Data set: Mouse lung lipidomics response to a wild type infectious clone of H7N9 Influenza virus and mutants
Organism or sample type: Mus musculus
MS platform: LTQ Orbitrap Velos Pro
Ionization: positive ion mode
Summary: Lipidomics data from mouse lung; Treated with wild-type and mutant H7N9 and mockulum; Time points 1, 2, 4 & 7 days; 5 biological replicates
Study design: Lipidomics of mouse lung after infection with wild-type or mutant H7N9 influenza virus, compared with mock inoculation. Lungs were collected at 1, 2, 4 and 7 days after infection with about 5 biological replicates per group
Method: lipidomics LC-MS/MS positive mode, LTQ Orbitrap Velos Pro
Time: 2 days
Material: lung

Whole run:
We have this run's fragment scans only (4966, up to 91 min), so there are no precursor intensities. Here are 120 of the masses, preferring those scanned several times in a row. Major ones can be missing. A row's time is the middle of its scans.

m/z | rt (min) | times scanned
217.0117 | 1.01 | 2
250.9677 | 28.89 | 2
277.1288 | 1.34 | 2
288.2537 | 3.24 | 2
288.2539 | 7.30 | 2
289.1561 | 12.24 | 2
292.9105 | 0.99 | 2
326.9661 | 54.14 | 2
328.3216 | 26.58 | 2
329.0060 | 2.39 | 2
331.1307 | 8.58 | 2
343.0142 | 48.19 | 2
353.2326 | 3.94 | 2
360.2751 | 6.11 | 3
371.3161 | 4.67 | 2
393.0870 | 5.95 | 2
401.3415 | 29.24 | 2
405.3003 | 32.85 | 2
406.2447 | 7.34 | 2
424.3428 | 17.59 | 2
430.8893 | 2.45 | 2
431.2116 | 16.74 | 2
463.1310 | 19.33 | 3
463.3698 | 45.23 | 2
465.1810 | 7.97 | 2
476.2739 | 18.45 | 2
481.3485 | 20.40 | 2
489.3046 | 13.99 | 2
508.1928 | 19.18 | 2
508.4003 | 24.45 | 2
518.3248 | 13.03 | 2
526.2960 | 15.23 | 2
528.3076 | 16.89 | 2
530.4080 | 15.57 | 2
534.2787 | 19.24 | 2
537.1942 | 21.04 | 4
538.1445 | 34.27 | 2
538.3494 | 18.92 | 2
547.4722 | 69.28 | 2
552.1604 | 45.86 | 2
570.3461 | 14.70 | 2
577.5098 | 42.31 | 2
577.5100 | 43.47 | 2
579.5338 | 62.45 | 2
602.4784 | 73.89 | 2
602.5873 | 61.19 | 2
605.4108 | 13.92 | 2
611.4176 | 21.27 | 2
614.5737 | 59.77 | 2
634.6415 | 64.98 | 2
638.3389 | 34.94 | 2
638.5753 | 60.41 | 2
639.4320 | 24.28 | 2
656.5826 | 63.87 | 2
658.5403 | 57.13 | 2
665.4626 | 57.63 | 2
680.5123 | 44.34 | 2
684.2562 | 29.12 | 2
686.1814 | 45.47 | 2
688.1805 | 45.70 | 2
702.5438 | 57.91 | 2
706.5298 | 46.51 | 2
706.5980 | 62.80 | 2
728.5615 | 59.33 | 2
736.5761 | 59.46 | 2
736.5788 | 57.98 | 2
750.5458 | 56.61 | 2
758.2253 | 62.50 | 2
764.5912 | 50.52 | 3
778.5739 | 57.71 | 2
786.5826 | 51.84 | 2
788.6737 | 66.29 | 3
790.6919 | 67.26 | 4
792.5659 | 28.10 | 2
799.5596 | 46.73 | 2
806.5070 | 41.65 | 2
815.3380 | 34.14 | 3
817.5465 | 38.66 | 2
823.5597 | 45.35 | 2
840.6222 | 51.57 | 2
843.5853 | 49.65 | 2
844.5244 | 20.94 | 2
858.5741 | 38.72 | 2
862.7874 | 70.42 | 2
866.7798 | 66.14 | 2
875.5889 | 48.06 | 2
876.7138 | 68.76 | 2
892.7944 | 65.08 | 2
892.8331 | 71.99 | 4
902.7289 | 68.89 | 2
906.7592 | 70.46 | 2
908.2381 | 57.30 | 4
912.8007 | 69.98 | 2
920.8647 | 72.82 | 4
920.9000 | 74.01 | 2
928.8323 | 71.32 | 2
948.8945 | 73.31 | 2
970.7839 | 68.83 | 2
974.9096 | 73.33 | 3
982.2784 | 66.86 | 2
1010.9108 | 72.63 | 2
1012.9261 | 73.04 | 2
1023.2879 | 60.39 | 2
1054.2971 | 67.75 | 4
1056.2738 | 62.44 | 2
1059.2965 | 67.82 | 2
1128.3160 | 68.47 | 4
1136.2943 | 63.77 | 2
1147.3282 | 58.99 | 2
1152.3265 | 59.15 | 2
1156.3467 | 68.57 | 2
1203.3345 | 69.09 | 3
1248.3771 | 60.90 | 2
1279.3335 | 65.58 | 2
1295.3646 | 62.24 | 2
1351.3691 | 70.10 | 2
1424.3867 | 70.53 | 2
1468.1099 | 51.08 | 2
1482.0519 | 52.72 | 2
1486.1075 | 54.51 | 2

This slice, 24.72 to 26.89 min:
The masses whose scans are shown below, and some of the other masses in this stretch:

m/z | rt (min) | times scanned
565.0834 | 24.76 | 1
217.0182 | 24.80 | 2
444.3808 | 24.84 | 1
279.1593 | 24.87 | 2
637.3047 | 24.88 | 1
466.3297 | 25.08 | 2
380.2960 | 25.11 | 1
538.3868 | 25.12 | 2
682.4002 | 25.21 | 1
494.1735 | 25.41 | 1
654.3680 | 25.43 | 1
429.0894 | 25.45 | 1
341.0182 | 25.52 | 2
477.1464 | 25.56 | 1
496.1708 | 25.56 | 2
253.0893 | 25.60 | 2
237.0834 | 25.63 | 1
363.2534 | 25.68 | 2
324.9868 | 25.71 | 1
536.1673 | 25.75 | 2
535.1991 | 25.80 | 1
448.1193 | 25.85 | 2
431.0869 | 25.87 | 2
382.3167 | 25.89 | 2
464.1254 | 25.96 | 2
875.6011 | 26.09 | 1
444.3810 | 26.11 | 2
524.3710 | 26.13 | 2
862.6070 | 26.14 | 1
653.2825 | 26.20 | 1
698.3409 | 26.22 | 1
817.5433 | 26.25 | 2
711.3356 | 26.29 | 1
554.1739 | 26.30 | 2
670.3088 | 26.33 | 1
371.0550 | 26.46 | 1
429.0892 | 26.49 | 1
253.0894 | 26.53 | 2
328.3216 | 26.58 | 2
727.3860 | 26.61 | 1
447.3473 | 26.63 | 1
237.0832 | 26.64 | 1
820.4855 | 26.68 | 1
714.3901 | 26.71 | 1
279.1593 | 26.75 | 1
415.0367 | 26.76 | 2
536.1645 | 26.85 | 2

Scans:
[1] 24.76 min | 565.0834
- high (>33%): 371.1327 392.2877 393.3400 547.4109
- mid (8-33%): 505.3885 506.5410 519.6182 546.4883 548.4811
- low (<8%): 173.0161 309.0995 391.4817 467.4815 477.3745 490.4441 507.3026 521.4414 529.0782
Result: Ion formula probably C16H27N2O16P2+. A better scan would help confirm this. Some main peaks are unassigned, so the spectrum may be mixed.

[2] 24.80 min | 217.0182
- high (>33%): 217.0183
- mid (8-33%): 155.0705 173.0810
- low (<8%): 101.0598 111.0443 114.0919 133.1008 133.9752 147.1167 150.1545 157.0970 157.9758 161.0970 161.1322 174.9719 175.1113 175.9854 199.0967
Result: Low-mass fragments fit 111.0443 C6H7O2+. No formula scored well. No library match.

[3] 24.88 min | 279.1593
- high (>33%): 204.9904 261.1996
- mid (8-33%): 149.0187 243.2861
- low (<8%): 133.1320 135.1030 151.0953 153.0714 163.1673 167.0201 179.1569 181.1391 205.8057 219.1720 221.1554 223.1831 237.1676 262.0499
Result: The ion is C16H23O4+. A better scan would help confirm this. Some main peaks are unassigned, so the spectrum may be mixed.

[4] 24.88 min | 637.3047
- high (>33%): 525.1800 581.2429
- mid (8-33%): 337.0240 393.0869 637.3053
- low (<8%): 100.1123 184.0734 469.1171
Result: Precursor loses C4H8 to 581.2429. Candidate ion formulas, none certain: C27H50NaO15+, score 0.23. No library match.

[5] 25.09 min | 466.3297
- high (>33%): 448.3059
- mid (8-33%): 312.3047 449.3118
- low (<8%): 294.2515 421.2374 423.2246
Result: The ion is C23H49NO6P+. A better scan would help confirm this. Some main peaks are unassigned, so the spectrum may be mixed.

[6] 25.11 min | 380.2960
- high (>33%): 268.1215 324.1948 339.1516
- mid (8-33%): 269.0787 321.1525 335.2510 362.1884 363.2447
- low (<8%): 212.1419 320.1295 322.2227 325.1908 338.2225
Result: Ion formula probably C26H38NO+. A better scan would help confirm this. Some main peaks are unassigned, so the spectrum may be mixed.

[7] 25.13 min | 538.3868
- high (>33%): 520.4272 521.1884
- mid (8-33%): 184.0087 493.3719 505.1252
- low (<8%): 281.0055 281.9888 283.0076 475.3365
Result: The ion is C27H57NO7P+. A better scan would help confirm this. Some main peaks are unassigned, so the spectrum may be mixed.

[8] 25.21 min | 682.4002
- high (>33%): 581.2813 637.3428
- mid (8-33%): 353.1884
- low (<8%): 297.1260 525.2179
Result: Precursor loses C2H7N to 637.3428. No formula scored well. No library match.

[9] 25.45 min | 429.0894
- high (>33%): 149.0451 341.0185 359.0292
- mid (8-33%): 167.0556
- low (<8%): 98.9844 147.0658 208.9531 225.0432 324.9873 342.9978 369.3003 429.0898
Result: Likely siloxane background ion. (p = 0.95)

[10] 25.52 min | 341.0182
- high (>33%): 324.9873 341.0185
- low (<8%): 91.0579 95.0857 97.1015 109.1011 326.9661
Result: Candidate ion formulas, none certain: C10H15O9P2+, score 0.49. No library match.

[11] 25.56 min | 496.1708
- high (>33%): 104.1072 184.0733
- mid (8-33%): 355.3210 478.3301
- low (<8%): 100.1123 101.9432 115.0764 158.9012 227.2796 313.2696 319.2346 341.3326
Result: Low-mass fragments fit 104.1072 C5H14NO+, 100.1123 C6H14N+. Possible markers: 104.1072 (choline). Candidate ion formulas, none certain: C25H26N3O8+, score 0.09. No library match.

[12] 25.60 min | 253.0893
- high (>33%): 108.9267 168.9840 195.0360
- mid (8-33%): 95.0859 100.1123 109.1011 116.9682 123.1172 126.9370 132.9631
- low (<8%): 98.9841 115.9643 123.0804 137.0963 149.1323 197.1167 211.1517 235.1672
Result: Low-mass fragments fit 149.1323 C11H17+, 137.0963 C9H13O+, 123.1172 C9H15+, 109.1011 C8H13+, 95.0859 C7H11+. No formula scored well. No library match.

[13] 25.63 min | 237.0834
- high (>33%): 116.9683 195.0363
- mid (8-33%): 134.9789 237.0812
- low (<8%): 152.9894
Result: Likely inorganic or metal-containing ion. (p = 0.93)

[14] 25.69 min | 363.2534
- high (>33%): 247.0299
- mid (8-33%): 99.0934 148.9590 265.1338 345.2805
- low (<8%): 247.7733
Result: The ion is C22H35O4+. A better scan would help confirm this. Some main peaks are unassigned, so the spectrum may be mixed.

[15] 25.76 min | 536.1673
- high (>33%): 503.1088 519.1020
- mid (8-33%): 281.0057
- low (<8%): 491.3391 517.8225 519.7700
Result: Likely siloxane background ion. A better scan would help confirm this. (p = 0.93)

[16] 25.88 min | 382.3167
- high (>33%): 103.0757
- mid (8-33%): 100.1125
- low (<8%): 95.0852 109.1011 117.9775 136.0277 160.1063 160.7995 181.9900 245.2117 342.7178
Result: Low-mass fragments fit 109.1011 C8H13+, 103.0757 C5H11O2+, 100.1125 C6H14N+, 95.0852 C7H11+. No formula scored well. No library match.

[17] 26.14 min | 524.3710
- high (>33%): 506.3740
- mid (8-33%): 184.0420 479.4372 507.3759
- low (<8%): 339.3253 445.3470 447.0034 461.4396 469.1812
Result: Ion formula probably C26H55NO7P+. Some main peaks are unassigned, so the spectrum may be mixed.

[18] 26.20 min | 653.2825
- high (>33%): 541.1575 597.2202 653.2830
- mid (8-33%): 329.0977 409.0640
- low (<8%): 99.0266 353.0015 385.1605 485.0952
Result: Precursor loses C4H8 to 597.2202. Candidate ion formulas, none certain: C36H42N2NaO8+, score 0.13. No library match.

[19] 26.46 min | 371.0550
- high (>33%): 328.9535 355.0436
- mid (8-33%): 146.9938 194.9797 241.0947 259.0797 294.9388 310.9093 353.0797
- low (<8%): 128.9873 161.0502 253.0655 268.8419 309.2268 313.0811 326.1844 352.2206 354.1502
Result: Likely metal adduct ion. A better scan would help confirm this. (p = 0.73)

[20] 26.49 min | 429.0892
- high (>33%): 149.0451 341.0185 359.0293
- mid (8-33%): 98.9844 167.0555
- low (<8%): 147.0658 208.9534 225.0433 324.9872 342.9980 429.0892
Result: Likely siloxane background ion. (p = 0.95)

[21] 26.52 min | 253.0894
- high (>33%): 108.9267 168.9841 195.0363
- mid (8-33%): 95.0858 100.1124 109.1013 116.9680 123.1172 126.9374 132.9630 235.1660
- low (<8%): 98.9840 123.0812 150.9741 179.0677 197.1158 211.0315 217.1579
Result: Low-mass fragments fit 123.1172 C9H15+, 123.0812 C8H11O+, 109.1013 C8H13+, 95.0858 C7H11+. No formula scored well. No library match.

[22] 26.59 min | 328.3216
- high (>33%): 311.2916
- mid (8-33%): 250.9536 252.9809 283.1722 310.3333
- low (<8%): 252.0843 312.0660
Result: The ion is C20H42NO2+.

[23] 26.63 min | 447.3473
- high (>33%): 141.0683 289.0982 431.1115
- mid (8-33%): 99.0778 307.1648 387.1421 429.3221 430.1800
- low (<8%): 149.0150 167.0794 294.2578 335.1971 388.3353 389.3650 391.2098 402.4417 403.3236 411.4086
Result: Ion formula probably C28H47O4+. A better scan would help confirm this. Some main peaks are unassigned, so the spectrum may be mixed.

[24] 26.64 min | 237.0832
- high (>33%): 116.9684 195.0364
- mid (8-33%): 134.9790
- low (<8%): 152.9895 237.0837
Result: Likely inorganic or metal-containing ion. (p = 0.93)

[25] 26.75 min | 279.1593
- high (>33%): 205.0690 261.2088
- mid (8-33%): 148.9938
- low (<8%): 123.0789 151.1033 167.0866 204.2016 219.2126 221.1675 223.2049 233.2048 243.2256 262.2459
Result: The ion is C16H23O4+. A better scan would help confirm this. Some main peaks are unassigned, so the spectrum may be mixed.

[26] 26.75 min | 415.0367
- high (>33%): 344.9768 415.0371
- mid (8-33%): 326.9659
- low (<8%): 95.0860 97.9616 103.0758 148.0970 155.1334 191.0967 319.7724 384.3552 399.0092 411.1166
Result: Likely inorganic or metal-containing ion. (p = 0.80)

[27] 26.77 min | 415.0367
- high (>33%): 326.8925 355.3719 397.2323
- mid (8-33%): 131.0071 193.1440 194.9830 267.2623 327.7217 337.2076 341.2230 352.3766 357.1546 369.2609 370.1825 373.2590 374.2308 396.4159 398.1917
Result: Likely inorganic or metal-containing ion. A better scan would help confirm this. (p = 0.78)

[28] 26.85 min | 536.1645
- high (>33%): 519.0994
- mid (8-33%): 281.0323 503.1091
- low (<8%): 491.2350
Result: Likely siloxane background ion. A better scan would help confirm this. (p = 0.93)

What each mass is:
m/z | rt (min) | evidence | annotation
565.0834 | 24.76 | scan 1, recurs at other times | tentatively C16H27N2O16P2+ (the spectrum may be mixed) (perhaps background, or a peak's tail)
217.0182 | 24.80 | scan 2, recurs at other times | not assigned (perhaps background, or a peak's tail)
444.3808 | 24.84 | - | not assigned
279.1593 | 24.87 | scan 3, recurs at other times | probably C16H23O4+ (the spectrum may be mixed) (perhaps background, or a peak's tail)
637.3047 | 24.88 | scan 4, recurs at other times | not assigned (perhaps background, or a peak's tail)
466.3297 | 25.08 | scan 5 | probably C23H49NO6P+ (the spectrum may be mixed)
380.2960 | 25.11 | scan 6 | tentatively C26H38NO+ (the spectrum may be mixed)
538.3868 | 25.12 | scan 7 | probably C27H57NO7P+ (the spectrum may be mixed)
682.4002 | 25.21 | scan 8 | not assigned
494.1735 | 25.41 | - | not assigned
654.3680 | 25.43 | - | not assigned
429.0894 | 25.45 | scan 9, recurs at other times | probably a siloxane background ion (perhaps background, or a peak's tail)
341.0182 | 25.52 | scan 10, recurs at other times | not assigned (perhaps background, or a peak's tail)
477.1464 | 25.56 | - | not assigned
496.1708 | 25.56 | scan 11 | not assigned
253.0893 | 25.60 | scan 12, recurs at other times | not assigned (perhaps background, or a peak's tail)
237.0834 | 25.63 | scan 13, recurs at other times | probably an inorganic or metal-containing ion (perhaps background, or a peak's tail)
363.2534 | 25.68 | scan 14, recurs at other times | probably C22H35O4+ (the spectrum may be mixed) (perhaps background, or a peak's tail)
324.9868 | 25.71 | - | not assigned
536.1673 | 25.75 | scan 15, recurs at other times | probably a siloxane background ion (perhaps background, or a peak's tail)
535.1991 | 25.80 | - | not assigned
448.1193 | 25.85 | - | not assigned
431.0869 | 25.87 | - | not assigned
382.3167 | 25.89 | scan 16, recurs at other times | not assigned (perhaps background, or a peak's tail)
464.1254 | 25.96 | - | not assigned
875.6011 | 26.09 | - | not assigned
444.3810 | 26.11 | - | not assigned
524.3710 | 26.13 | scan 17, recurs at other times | tentatively C26H55NO7P+ (the spectrum may be mixed) (perhaps background, or a peak's tail)
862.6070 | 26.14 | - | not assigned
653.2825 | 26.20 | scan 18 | not assigned
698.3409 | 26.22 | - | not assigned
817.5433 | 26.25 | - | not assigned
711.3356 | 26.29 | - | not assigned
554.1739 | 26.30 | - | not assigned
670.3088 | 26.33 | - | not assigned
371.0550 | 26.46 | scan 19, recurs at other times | probably a metal adduct ion (perhaps background, or a peak's tail)
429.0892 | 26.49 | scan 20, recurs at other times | probably a siloxane background ion (perhaps background, or a peak's tail)
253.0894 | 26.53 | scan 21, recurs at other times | not assigned (perhaps background, or a peak's tail)
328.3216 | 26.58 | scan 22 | probably C20H42NO2+
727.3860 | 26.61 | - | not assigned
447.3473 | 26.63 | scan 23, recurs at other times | tentatively C28H47O4+ (the spectrum may be mixed) (perhaps background, or a peak's tail)
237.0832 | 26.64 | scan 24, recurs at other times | probably an inorganic or metal-containing ion (perhaps background, or a peak's tail)
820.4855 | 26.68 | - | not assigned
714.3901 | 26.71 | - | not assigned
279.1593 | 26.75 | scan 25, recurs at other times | probably C16H23O4+ (the spectrum may be mixed) (perhaps background, or a peak's tail)
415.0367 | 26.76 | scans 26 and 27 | probably an inorganic or metal-containing ion
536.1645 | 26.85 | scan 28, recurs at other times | probably a siloxane background ion (perhaps background, or a peak's tail)